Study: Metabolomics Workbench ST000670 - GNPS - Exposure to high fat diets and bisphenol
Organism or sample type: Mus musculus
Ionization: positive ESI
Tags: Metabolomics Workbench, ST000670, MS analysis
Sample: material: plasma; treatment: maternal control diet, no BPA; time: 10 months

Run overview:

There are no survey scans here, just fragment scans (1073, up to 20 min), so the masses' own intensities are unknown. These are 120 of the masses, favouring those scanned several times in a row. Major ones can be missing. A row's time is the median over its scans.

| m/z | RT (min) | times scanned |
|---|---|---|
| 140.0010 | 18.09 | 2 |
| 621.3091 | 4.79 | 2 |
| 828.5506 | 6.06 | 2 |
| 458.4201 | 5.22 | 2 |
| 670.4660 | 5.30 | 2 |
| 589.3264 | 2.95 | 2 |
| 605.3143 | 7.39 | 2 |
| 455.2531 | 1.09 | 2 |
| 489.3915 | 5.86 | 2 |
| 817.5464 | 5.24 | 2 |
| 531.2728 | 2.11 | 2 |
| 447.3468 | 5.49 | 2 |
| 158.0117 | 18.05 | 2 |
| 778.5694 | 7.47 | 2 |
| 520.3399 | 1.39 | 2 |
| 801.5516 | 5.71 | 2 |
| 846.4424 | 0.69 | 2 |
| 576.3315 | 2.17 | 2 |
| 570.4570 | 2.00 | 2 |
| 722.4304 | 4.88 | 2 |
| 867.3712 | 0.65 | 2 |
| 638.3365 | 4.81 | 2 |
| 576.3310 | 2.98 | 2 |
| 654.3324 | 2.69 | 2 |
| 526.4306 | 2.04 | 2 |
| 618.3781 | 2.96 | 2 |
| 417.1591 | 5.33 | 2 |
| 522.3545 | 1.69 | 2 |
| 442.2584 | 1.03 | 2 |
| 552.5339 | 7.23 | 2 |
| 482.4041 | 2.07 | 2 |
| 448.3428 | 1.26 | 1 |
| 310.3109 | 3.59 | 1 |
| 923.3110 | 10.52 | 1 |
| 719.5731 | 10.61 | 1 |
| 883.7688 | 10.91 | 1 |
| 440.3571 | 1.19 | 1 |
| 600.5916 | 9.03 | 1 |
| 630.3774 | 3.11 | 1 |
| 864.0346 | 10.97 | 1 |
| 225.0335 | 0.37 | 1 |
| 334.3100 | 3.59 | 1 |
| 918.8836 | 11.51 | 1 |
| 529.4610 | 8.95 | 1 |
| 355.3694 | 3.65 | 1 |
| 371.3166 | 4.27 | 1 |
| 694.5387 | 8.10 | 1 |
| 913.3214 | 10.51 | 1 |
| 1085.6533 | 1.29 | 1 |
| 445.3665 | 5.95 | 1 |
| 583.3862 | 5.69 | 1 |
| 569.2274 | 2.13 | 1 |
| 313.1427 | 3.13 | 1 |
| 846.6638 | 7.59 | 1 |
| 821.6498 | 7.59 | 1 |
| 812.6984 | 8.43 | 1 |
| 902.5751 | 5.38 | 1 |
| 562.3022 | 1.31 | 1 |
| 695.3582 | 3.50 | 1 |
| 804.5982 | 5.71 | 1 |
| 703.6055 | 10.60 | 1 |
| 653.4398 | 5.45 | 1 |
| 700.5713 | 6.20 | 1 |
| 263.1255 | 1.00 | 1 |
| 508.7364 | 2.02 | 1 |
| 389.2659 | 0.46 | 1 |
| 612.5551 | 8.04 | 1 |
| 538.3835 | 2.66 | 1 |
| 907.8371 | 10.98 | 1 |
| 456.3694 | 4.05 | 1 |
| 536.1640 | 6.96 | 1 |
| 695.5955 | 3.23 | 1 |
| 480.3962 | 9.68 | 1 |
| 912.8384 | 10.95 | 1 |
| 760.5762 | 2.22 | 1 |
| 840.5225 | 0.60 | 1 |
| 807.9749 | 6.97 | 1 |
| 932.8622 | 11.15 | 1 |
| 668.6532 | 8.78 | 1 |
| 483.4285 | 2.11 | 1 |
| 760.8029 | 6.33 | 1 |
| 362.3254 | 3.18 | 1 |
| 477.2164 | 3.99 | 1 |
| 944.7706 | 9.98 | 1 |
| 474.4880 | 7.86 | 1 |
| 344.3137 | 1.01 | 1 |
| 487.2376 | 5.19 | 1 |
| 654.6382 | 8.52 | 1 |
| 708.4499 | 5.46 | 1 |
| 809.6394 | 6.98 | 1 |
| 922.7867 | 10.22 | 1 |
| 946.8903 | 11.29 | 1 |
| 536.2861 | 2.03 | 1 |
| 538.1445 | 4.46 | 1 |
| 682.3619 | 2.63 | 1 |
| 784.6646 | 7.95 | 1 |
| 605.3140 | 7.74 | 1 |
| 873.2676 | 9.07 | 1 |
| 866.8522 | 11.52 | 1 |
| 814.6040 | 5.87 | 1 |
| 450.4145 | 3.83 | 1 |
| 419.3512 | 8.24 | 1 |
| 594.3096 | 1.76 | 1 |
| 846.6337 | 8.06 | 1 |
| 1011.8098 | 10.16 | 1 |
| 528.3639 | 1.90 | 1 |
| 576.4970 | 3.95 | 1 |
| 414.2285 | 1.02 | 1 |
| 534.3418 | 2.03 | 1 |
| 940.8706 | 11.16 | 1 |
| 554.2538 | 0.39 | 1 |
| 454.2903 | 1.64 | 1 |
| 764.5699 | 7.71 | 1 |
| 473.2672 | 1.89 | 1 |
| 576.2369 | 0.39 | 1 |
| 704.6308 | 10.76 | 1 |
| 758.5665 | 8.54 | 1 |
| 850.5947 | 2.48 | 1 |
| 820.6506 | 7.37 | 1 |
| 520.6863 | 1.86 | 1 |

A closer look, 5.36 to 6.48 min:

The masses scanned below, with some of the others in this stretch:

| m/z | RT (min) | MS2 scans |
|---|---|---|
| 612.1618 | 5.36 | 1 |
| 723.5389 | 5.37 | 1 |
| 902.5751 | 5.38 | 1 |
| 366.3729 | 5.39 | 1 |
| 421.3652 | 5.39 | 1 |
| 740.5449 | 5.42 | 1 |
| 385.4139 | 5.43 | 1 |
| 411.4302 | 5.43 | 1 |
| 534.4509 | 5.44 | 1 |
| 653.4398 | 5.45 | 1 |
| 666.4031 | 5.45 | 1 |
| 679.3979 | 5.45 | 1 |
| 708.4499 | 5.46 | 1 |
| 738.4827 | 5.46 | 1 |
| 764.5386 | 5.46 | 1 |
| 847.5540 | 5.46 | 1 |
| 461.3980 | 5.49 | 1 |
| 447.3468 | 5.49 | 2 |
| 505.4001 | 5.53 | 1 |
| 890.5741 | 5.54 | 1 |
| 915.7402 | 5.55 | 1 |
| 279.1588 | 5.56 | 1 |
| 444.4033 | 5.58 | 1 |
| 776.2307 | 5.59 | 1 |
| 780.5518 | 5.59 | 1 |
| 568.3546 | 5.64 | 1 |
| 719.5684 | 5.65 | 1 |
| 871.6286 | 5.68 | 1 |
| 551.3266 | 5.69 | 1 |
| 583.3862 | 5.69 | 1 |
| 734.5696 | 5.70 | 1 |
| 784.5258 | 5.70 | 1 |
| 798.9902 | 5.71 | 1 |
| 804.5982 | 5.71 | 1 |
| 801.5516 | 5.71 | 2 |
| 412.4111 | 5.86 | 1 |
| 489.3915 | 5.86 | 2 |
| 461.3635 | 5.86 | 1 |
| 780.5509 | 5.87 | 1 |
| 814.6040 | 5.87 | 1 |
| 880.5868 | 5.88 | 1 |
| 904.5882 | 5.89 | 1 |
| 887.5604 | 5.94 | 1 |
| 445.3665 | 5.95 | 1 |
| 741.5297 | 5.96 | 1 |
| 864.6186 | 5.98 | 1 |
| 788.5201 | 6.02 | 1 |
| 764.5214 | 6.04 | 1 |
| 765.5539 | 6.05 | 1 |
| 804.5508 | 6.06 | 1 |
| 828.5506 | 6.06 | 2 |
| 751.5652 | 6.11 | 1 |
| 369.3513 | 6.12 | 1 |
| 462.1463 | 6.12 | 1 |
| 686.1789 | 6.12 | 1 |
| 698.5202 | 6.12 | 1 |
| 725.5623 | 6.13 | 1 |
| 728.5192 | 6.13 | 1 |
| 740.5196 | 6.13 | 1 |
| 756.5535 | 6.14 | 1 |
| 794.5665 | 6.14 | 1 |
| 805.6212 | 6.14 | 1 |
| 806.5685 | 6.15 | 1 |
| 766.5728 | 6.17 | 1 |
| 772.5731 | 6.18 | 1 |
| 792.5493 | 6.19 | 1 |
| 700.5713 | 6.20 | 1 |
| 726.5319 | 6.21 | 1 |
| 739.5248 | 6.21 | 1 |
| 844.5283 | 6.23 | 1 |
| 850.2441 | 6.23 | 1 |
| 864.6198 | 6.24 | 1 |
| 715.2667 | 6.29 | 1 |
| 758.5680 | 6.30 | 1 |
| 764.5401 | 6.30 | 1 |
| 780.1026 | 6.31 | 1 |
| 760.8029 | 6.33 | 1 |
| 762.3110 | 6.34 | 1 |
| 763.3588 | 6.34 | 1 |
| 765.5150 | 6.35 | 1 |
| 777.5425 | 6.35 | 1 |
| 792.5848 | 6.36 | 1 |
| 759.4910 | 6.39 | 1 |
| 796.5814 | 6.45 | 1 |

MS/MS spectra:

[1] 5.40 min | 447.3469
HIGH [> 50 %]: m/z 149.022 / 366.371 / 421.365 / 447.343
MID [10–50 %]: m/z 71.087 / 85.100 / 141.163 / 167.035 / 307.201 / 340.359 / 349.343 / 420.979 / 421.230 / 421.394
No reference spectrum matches. No confident formula. Fragments with one fitting formula: 141.163 C10H21+, 85.100 C6H13+.

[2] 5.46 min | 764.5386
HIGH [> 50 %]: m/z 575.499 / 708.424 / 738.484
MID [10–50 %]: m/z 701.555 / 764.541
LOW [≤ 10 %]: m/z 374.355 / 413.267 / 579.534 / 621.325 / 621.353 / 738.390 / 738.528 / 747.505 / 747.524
PG 34:2, C40H75O10P, [M+NH4]+; phosphatidylglycerol (or its isomer BMP) by its class-specific fragments. Sum composition; the individual chains are not resolved.
Peaks: 579.534 C37H71O4+ (C3H8NO6P lost) | 738.528 C38H77NO10P+ (C2H2 lost) | 764.541 C40H79NO10P+ precursor

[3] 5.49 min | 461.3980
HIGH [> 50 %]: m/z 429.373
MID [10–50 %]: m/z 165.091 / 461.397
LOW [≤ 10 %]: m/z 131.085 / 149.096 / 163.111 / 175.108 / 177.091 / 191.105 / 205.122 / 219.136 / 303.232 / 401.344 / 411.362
Likely formula C30H52O3 ([M+H]+, ion C30H53O3+). Confidence 0.91. Likely class: Prenol lipids.
Ranked candidates for C30H52O3 [M+H]+: COC1Cc2c(C)c(O)c(C)c(C)c2OC1(C)CCCC(C)CCCC(C)CCCC(C)C (25%) | COCc1c(C)c(C)c(O)c2c1OC(C)(CCCC(C)CCCC(C)CCCC(C)C)CC2 (9%) | COC12OC(C)(CCCC(C)CCCC(C)CCCC(C)C)CCC1=C(C)C(=O)C(C)=C2C (6%) | none of these (60%)
Peaks: 165.091 C10H13O2+ | 177.091 C11H13O2+ | 429.373 C29H49O2+ (CH4O lost) | 461.397 C30H53O3+ precursor

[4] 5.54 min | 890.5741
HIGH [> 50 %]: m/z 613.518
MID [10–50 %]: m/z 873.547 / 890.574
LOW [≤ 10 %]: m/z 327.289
Likely formula C46H81O13P ([M+NH4]+, ion C46H85NO13P+). Confidence 0.99.
Peaks: 327.289 C20H39O3+ | 613.518 C40H69O4+ | 873.547 C46H82O13P+ (NH3 lost) | 890.574 C46H85NO13P+ precursor

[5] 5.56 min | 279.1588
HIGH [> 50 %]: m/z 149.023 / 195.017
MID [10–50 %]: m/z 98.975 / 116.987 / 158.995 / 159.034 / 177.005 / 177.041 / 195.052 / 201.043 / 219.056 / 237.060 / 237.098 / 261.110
Likely formula C16H22O4 ([M+H]+, ion C16H23O4+). Some main peaks are unassigned, so the spectrum may be mixed.

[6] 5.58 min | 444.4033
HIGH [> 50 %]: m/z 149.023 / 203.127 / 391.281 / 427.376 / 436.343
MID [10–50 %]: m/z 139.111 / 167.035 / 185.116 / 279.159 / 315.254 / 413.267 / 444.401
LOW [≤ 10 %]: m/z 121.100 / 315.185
Ion formula probably C26H54NO4+.

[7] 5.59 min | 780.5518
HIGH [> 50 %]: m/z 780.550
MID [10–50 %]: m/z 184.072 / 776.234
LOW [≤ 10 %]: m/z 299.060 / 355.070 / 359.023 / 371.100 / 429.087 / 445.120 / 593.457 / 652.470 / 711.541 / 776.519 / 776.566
Likely formula C44H78NO8P ([M+H]+, ion C44H79NO8P+).

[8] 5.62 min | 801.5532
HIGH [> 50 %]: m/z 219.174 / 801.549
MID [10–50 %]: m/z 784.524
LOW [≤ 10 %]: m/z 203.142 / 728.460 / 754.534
Tentatively Irganox 3114, CC(C)(C)c1cc(Cn2c(=O)n(Cc3cc(C(C)(C)C)c(O)c(C(C)(C)C)c3)c(=O)n(Cc3cc(C(C)(C)C)c(O)c(C(C)(C)C)c3)c2=O)cc(C(C)(C)C)c1O (C48H69N3O6, [M+NH4]+). Confidence 0.65.
Ranked candidates for C48H69N3O6 [M+NH4]+: Irganox 3114, CC(C)(C)c1cc(Cn2c(=O)n(Cc3cc(C(C)(C)C)c(O)c(C(C)(C)C)c3)c(=O)n(Cc3cc(C(C)(C)C)c(O)c(C(C)(C)C)c3)c2=O)cc(C(C)(C)C)c1O (65%) | none of these (35%)
Peaks: 219.174 C15H23O+ | 784.524 C48H70N3O6+ (NH3 lost) | 801.549 C48H73N4O6+ precursor

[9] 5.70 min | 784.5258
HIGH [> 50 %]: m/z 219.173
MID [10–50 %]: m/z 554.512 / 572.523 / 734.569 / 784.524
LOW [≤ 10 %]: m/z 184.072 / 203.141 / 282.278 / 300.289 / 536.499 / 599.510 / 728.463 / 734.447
Appears at about the same time as scan 8, and the two masses fit one molecule, C48H69N3O6, as [M+NH4]+ there and [M+H]+ here. Tentatively Irganox 3114, CC(C)(C)c1cc(Cn2c(=O)n(Cc3cc(C(C)(C)C)c(O)c(C(C)(C)C)c3)c(=O)n(Cc3cc(C(C)(C)C)c(O)c(C(C)(C)C)c3)c2=O)cc(C(C)(C)C)c1O (C48H69N3O6, [M+H]+). A better scan would help confirm this. Confidence 0.64.
Ranked candidates for C48H69N3O6 [M+H]+: Irganox 3114, CC(C)(C)c1cc(Cn2c(=O)n(Cc3cc(C(C)(C)C)c(O)c(C(C)(C)C)c3)c(=O)n(Cc3cc(C(C)(C)C)c(O)c(C(C)(C)C)c3)c2=O)cc(C(C)(C)C)c1O (64%) | none of these (36%)

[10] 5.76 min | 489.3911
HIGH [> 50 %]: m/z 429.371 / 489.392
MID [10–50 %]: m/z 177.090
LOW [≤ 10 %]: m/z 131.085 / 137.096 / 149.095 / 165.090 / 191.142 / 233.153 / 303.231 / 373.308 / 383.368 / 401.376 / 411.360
Composition C31H53O4+; not identified further. Confidence 0.98.
Peaks: 131.085 C10H11+ | 137.096 C9H13O+ | 149.095 C10H13O+ | 165.090 C10H13O2+ | 177.090 C11H13O2+ | 191.142 C13H19O+ | 429.371 C29H49O2+ (C2H4O2 lost) | 489.392 C31H53O4+ precursor

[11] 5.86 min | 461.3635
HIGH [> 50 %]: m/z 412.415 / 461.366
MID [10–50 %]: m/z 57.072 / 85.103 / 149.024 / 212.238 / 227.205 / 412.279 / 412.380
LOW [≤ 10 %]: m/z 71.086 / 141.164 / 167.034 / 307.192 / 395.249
Ion formula probably C29H49O4+.

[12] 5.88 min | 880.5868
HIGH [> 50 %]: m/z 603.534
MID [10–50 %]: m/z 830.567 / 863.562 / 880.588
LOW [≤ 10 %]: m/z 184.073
Likely formula C45H83O13P ([M+NH4]+, ion C45H87NO13P+). Confidence 0.93. Likely class: Glycerophospholipids.
Peaks: 184.073 C5H15NO4P+ | 603.534 C39H71O4+ | 863.562 C45H84O13P+ (NH3 lost) | 880.588 C45H87NO13P+ precursor

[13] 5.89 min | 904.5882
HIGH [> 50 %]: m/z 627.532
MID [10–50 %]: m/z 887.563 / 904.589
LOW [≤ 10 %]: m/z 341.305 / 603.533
Likely formula C47H83O13P ([M+NH4]+, ion C47H87NO13P+). Confidence 0.99.
Peaks: 341.305 C21H41O3+ | 627.532 C41H71O4+ | 887.563 C47H84O13P+ (NH3 lost) | 904.589 C47H87NO13P+ precursor

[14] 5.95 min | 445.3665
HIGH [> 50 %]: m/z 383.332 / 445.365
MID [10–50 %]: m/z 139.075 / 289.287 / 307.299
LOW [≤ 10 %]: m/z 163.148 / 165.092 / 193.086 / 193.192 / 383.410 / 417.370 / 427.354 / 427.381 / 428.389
Composition C29H49O3+; not identified further. Confidence 0.98.
Peaks: 139.075 C8H11O2+ | 163.148 C12H19+ | 165.092 C10H13O2+ | 193.086 C11H13O3+ | 307.299 C21H39O+ (C8H10O2 lost) | 383.332 C27H43O+ (C2H6O2 lost) | 417.370 C28H49O2+ (CO lost) | 445.365 C29H49O3+ precursor

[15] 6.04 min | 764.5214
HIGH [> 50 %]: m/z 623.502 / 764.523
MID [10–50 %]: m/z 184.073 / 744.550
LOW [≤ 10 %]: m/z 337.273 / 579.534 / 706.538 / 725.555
Composition C43H75NO8P+; not identified further. Confidence 0.99.
Peaks: 184.073 C5H15NO4P+ | 337.273 C21H37O3+ | 579.534 C37H71O4+ (C6H4NO4P lost) | 623.502 C41H67O4+ (C2H8NO4P lost) | 764.523 C43H75NO8P+ precursor

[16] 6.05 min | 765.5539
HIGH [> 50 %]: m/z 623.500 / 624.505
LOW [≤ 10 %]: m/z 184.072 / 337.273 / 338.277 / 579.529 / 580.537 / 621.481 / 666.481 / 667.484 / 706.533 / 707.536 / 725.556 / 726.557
Ion formula probably C43H78N2O7P+.

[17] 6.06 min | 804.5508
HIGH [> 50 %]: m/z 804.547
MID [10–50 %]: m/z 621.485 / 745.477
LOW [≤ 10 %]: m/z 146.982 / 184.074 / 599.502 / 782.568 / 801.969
Likely formula C44H80NO8P ([M+Na]+, ion C44H80NNaO8P+). Confidence 0.91. Likely class: Glycerophospholipids.
Peaks: 146.982 C2H5NaO4P+ | 745.477 C41H71NaO8P+ (C3H9N lost) | 804.547 C44H80NNaO8P+ precursor

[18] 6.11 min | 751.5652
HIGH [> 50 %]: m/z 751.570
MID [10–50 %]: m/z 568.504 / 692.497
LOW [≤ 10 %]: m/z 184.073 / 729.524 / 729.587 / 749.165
Lipid SM 36:2;O2 (C41H81N2O6P, [M+Na]+); chains and positions are not fixed. Confidence 0.96.
Peaks: 692.497 C38H72NNaO6P+ (C3H9N lost) | 751.570 C41H81N2NaO6P+ precursor

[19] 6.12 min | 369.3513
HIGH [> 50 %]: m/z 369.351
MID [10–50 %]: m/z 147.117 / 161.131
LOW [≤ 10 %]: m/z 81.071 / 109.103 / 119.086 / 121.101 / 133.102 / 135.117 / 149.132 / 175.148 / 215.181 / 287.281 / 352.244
Composition C27H45+; not identified further. Confidence 0.95.
Peaks: 81.071 C6H9+ | 119.086 C9H11+ | 121.101 C9H13+ | 133.102 C10H13+ | 135.117 C10H15+ | 147.117 C11H15+ | 149.132 C11H17+ | 175.148 C13H19+ (C14H26 lost) | 369.351 C27H45+ precursor

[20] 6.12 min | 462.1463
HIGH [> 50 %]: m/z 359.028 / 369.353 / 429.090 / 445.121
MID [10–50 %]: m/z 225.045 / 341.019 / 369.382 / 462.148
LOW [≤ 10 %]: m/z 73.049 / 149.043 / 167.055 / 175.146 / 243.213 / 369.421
Likely siloxane background ion. Confidence 0.95.

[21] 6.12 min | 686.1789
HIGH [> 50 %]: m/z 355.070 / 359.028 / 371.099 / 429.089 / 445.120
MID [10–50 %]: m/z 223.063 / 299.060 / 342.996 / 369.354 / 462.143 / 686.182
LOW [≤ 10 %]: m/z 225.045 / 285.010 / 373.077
Likely siloxane background ion. A better scan would help confirm this. Confidence 0.93.

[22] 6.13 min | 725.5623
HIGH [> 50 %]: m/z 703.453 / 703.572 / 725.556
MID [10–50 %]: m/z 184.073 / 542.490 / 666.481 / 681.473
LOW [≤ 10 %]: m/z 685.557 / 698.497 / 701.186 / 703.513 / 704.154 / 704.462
Ion formula probably C41H78N2O6P+. A better scan would help confirm this. Some main peaks are unassigned, so the spectrum may be mixed.

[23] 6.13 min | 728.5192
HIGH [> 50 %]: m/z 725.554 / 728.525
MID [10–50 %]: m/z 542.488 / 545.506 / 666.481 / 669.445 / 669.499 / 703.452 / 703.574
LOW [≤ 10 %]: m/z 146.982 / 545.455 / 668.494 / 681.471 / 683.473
Ion formula probably C38H76NNaO8P+.

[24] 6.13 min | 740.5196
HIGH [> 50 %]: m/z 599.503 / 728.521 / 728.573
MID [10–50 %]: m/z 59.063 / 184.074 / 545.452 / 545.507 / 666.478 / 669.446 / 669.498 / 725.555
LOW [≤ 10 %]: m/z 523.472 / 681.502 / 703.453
Composition C41H75NO8P+; not identified further. Confidence 0.96.
Peaks: 184.074 C5H15NO4P+ | 523.472 C33H63O4+ | 599.503 C39H67O4+ (C2H8NO4P lost) | 669.446 C37H66O8P+ (C4H9N lost)

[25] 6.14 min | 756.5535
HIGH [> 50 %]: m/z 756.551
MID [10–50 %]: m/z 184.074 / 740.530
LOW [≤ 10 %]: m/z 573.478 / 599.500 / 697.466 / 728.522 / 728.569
PC 34:3, C42H78NO8P, [M+H]+; phosphatidylcholine by its class-specific fragments. Only the total of carbons and double bonds is known.
Peaks: 184.074 C5H15NO4P+ | 599.500 C39H67O4+ | 728.522 C40H75NO8P+ (C2H4 lost) | 756.551 C42H79NO8P+ precursor

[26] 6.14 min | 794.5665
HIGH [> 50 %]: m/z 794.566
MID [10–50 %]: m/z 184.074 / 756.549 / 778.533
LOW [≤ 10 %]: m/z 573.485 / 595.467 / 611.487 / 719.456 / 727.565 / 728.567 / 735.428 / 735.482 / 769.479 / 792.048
Ion formula probably C45H81NO8P+.
Peaks: 184.074 C5H15NO4P+ | 595.467 C32H68O7P+ (C13H13NO lost) | 756.549 C42H79NO8P+ (C3H2 lost) | 778.533 C44H77NO8P+ (CH4 lost) | 794.566 C45H81NO8P+ precursor

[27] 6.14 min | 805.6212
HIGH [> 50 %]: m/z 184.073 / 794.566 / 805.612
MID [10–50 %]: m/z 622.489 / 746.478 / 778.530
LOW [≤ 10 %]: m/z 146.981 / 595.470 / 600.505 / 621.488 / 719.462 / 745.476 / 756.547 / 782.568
Composition C47H86N2O6P+; not identified further.

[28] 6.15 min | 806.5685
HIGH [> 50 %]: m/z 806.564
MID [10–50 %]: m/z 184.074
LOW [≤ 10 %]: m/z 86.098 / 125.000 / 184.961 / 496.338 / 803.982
Fragments are those of a phosphatidylcholine. Mass fits PC 38:6, C46H80NO8P, as [M+H]+. Sum composition; the individual chains are not resolved.
Peaks: 125.000 C2H6O4P+ | 184.074 C5H15NO4P+ | 806.564 C46H81NO8P+ precursor

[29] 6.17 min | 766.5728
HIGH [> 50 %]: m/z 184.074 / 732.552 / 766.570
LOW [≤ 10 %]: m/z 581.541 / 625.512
Ion formula probably C44H81NO7P+. A better scan would help confirm this.

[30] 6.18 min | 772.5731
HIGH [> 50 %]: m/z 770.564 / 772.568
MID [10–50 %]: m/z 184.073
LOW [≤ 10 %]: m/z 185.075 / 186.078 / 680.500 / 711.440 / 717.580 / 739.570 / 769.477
Ion formula probably C43H81NO8P+. The selected precursor is its M+2 isotope peak. Confidence 0.51.

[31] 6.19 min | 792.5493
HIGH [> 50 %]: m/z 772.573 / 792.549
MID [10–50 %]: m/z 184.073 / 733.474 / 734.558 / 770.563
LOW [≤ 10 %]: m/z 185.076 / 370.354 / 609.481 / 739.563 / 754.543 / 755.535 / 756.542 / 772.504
Ion formula probably C43H80NNaO8P+. Another ion of the same compound would help confirm this.

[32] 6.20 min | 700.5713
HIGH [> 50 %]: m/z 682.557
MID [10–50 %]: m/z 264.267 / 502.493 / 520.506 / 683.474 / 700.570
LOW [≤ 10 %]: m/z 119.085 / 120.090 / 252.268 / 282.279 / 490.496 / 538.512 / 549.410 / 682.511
Lipid: HexCer 18:1;O2/16:0 (C40H77NO8, [M+H]+). Double-bond positions are not determined.
Peaks: 119.085 C9H11+ | 252.268 C17H34N+ | 264.267 C18H34N+ | 282.279 C18H36NO+ | 520.506 C34H66NO2+ (C6H12O6 lost) | 700.570 C40H78NO8+ precursor

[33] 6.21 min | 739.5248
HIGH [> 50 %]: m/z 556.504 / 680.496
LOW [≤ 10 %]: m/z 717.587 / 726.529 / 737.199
Ion formula probably C42H76O8P+. Another ion of the same compound would help confirm this.

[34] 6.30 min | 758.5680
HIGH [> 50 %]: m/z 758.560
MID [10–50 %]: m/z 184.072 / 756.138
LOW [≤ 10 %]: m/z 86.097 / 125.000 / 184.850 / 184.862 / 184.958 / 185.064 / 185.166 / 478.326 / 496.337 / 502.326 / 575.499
Fragments are those of a phosphatidylcholine. Mass fits PC 34:2, C42H80NO8P, as [M+H]+. Only the total of carbons and double bonds is known.
Peaks: 86.097 C5H12N+ | 125.000 C2H6O4P+ | 184.072 C5H15NO4P+ | 496.337 C24H51NO7P+ | 758.560 C42H81NO8P+ precursor

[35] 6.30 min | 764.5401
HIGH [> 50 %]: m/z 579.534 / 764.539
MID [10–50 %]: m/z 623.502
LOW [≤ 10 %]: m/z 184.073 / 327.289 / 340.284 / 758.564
Fragments are those of a phosphatidylserine. Mass fits PS 34:0, C40H78NO10P, as [M+H]+.
Peaks: 579.534 C37H71O4+ (C3H8NO6P lost) | 623.502 C34H72O7P+ (C6H7NO3 lost) | 764.539 C40H79NO10P+ precursor

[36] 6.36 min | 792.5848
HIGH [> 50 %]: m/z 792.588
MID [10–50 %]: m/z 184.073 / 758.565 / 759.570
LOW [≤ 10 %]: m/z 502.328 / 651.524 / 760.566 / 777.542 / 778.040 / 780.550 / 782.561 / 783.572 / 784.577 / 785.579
Probably PC O-38:6, C46H82NO7P, as [M+H]+. Confidence 0.85.
Peaks: 184.073 C5H15NO4P+ | 502.328 C26H49NO6P+ | 758.565 C46H79O6P+• | 792.588 C46H83NO7P+ precursor

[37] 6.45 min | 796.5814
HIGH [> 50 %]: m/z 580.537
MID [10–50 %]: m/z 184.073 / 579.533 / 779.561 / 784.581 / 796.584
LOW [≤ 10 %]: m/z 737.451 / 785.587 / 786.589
Ion formula probably C45H83NO8P+. Confidence 0.65.
Peaks: 184.073 C5H15NO4P+ | 579.533 C37H71O4+ | 779.561 C45H80O8P+ (NH3 lost) | 796.584 C45H83NO8P+ precursor

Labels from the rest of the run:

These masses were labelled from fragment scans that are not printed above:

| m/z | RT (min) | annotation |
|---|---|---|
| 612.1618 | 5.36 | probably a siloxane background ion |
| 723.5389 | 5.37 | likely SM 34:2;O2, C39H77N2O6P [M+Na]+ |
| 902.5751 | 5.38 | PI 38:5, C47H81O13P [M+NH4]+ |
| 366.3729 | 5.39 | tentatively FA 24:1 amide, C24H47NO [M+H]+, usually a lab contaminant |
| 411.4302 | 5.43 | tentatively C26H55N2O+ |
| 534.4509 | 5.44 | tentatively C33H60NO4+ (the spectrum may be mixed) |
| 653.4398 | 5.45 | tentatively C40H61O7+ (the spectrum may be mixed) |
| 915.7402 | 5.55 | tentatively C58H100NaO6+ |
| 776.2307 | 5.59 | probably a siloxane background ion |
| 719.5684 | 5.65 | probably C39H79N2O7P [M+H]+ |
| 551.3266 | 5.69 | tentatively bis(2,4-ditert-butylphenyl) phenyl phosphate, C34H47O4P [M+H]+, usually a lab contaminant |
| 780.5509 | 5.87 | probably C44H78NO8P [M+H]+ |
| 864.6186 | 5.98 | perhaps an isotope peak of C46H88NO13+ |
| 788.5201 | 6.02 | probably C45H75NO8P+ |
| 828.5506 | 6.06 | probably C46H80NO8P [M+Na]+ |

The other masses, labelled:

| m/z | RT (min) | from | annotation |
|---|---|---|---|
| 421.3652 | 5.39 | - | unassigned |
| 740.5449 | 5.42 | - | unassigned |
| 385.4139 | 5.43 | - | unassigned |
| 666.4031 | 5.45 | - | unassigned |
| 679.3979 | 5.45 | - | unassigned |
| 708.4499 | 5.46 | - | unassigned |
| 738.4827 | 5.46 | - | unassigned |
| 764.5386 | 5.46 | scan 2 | PG 34:2 or its isomer BMP, C40H75O10P [M+NH4]+ |
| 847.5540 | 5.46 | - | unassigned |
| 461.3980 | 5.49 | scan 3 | probably C30H52O3 [M+H]+ |
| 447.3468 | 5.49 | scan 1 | unassigned |
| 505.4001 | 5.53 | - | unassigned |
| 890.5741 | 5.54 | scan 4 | probably C46H81O13P [M+NH4]+ |
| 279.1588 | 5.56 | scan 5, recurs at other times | probably C16H22O4 [M+H]+ (the spectrum may be mixed) (perhaps background, or a peak's tail) |
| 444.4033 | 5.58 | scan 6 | tentatively C26H54NO4+ |
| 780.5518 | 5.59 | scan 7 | probably C44H78NO8P [M+H]+ |
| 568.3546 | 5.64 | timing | probably [M+NH4]+ of the molecule that gives 551.3266 (tentatively bis(2,4-ditert-butylphenyl) phenyl phosphate), usually a lab contaminant |
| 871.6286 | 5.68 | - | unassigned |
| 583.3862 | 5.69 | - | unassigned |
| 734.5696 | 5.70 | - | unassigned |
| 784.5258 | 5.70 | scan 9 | tentatively Irganox 3114, C48H69N3O6 [M+H]+, usually a lab contaminant |
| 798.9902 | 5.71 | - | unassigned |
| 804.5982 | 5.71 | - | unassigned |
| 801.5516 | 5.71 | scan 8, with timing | probably [M+NH4]+ of the molecule that gives 784.5258 (tentatively Irganox 3114), usually a lab contaminant |
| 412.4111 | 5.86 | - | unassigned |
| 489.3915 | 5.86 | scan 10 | C31H53O4+ |
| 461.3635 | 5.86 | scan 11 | tentatively C29H49O4+ |
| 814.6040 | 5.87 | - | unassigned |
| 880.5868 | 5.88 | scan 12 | probably C45H83O13P [M+NH4]+ |
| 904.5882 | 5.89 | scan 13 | probably C47H83O13P [M+NH4]+ |
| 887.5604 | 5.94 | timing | probably [M+H]+ of the molecule that gives 904.5882 (C47H83O13P) |
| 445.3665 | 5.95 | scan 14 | C29H49O3+ |
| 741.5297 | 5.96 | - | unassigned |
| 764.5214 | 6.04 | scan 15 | C43H75NO8P+ |
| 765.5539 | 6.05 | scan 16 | tentatively C43H78N2O7P+ |
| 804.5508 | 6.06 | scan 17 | probably C44H80NO8P [M+Na]+ |
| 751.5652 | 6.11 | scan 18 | SM 36:2;O2, C41H81N2O6P [M+Na]+ |
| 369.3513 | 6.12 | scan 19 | C27H45+ |
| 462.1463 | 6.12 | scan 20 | probably a siloxane background ion |
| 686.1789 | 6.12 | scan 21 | probably a siloxane background ion |
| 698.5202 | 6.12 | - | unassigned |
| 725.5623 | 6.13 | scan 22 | tentatively C41H78N2O6P+ (the spectrum may be mixed) |
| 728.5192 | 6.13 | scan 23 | tentatively C38H76NNaO8P+ |
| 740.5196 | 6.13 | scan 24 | C41H75NO8P+ |
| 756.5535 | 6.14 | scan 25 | PC 34:3, C42H78NO8P [M+H]+ |
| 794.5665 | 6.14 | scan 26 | tentatively C45H81NO8P+ |
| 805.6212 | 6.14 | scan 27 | probably C47H86N2O6P+ |
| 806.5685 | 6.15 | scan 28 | PC 38:6, C46H80NO8P [M+H]+ |
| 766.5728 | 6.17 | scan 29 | tentatively C44H81NO7P+ |
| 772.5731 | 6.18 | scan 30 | perhaps an isotope peak of C43H81NO8P+ |
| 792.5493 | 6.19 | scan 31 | tentatively C43H80NNaO8P+ |
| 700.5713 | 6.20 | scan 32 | HexCer 18:1;O2/16:0, C40H77NO8 [M+H]+ |
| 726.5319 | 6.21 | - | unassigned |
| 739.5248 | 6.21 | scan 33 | tentatively C42H76O8P+ |
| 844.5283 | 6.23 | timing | probably [M+K]+ of the molecule that gives 806.5685 (PC 38:6) |
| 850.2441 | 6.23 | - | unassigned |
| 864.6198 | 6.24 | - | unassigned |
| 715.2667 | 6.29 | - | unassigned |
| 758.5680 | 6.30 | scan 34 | PC 34:2, C42H80NO8P [M+H]+ |
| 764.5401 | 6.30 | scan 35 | PS 34:0, C40H78NO10P [M+H]+ |
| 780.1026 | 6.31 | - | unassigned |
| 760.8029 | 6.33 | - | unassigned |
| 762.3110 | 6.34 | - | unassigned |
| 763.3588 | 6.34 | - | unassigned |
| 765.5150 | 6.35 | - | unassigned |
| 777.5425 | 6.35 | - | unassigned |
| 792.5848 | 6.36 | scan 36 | likely PC O-38:6, C46H82NO7P [M+H]+ |
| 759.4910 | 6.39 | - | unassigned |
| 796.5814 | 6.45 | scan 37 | tentatively C45H83NO8P+ |

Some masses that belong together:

- At 5.69 min, 2 masses probably come from one molecule, tentatively bis(2,4-ditert-butylphenyl) phenyl phosphate (C34H47O4P), usually a lab contaminant: 551.3266 [M+H]+ and 568.3546 [M+NH4]+.
- At 5.70 min, 2 masses probably come from one molecule, tentatively Irganox 3114 (C48H69N3O6), usually a lab contaminant: 784.5258 [M+H]+ and 801.5516 [M+NH4]+.
- At 5.89 min, 2 masses probably come from one molecule, C47H83O13P: 904.5882 [M+NH4]+ and 887.5604 [M+H]+.
- At 6.15 min, 2 masses probably come from one molecule, PC 38:6 (C46H80NO8P): 806.5685 [M+H]+ and 844.5283 [M+K]+.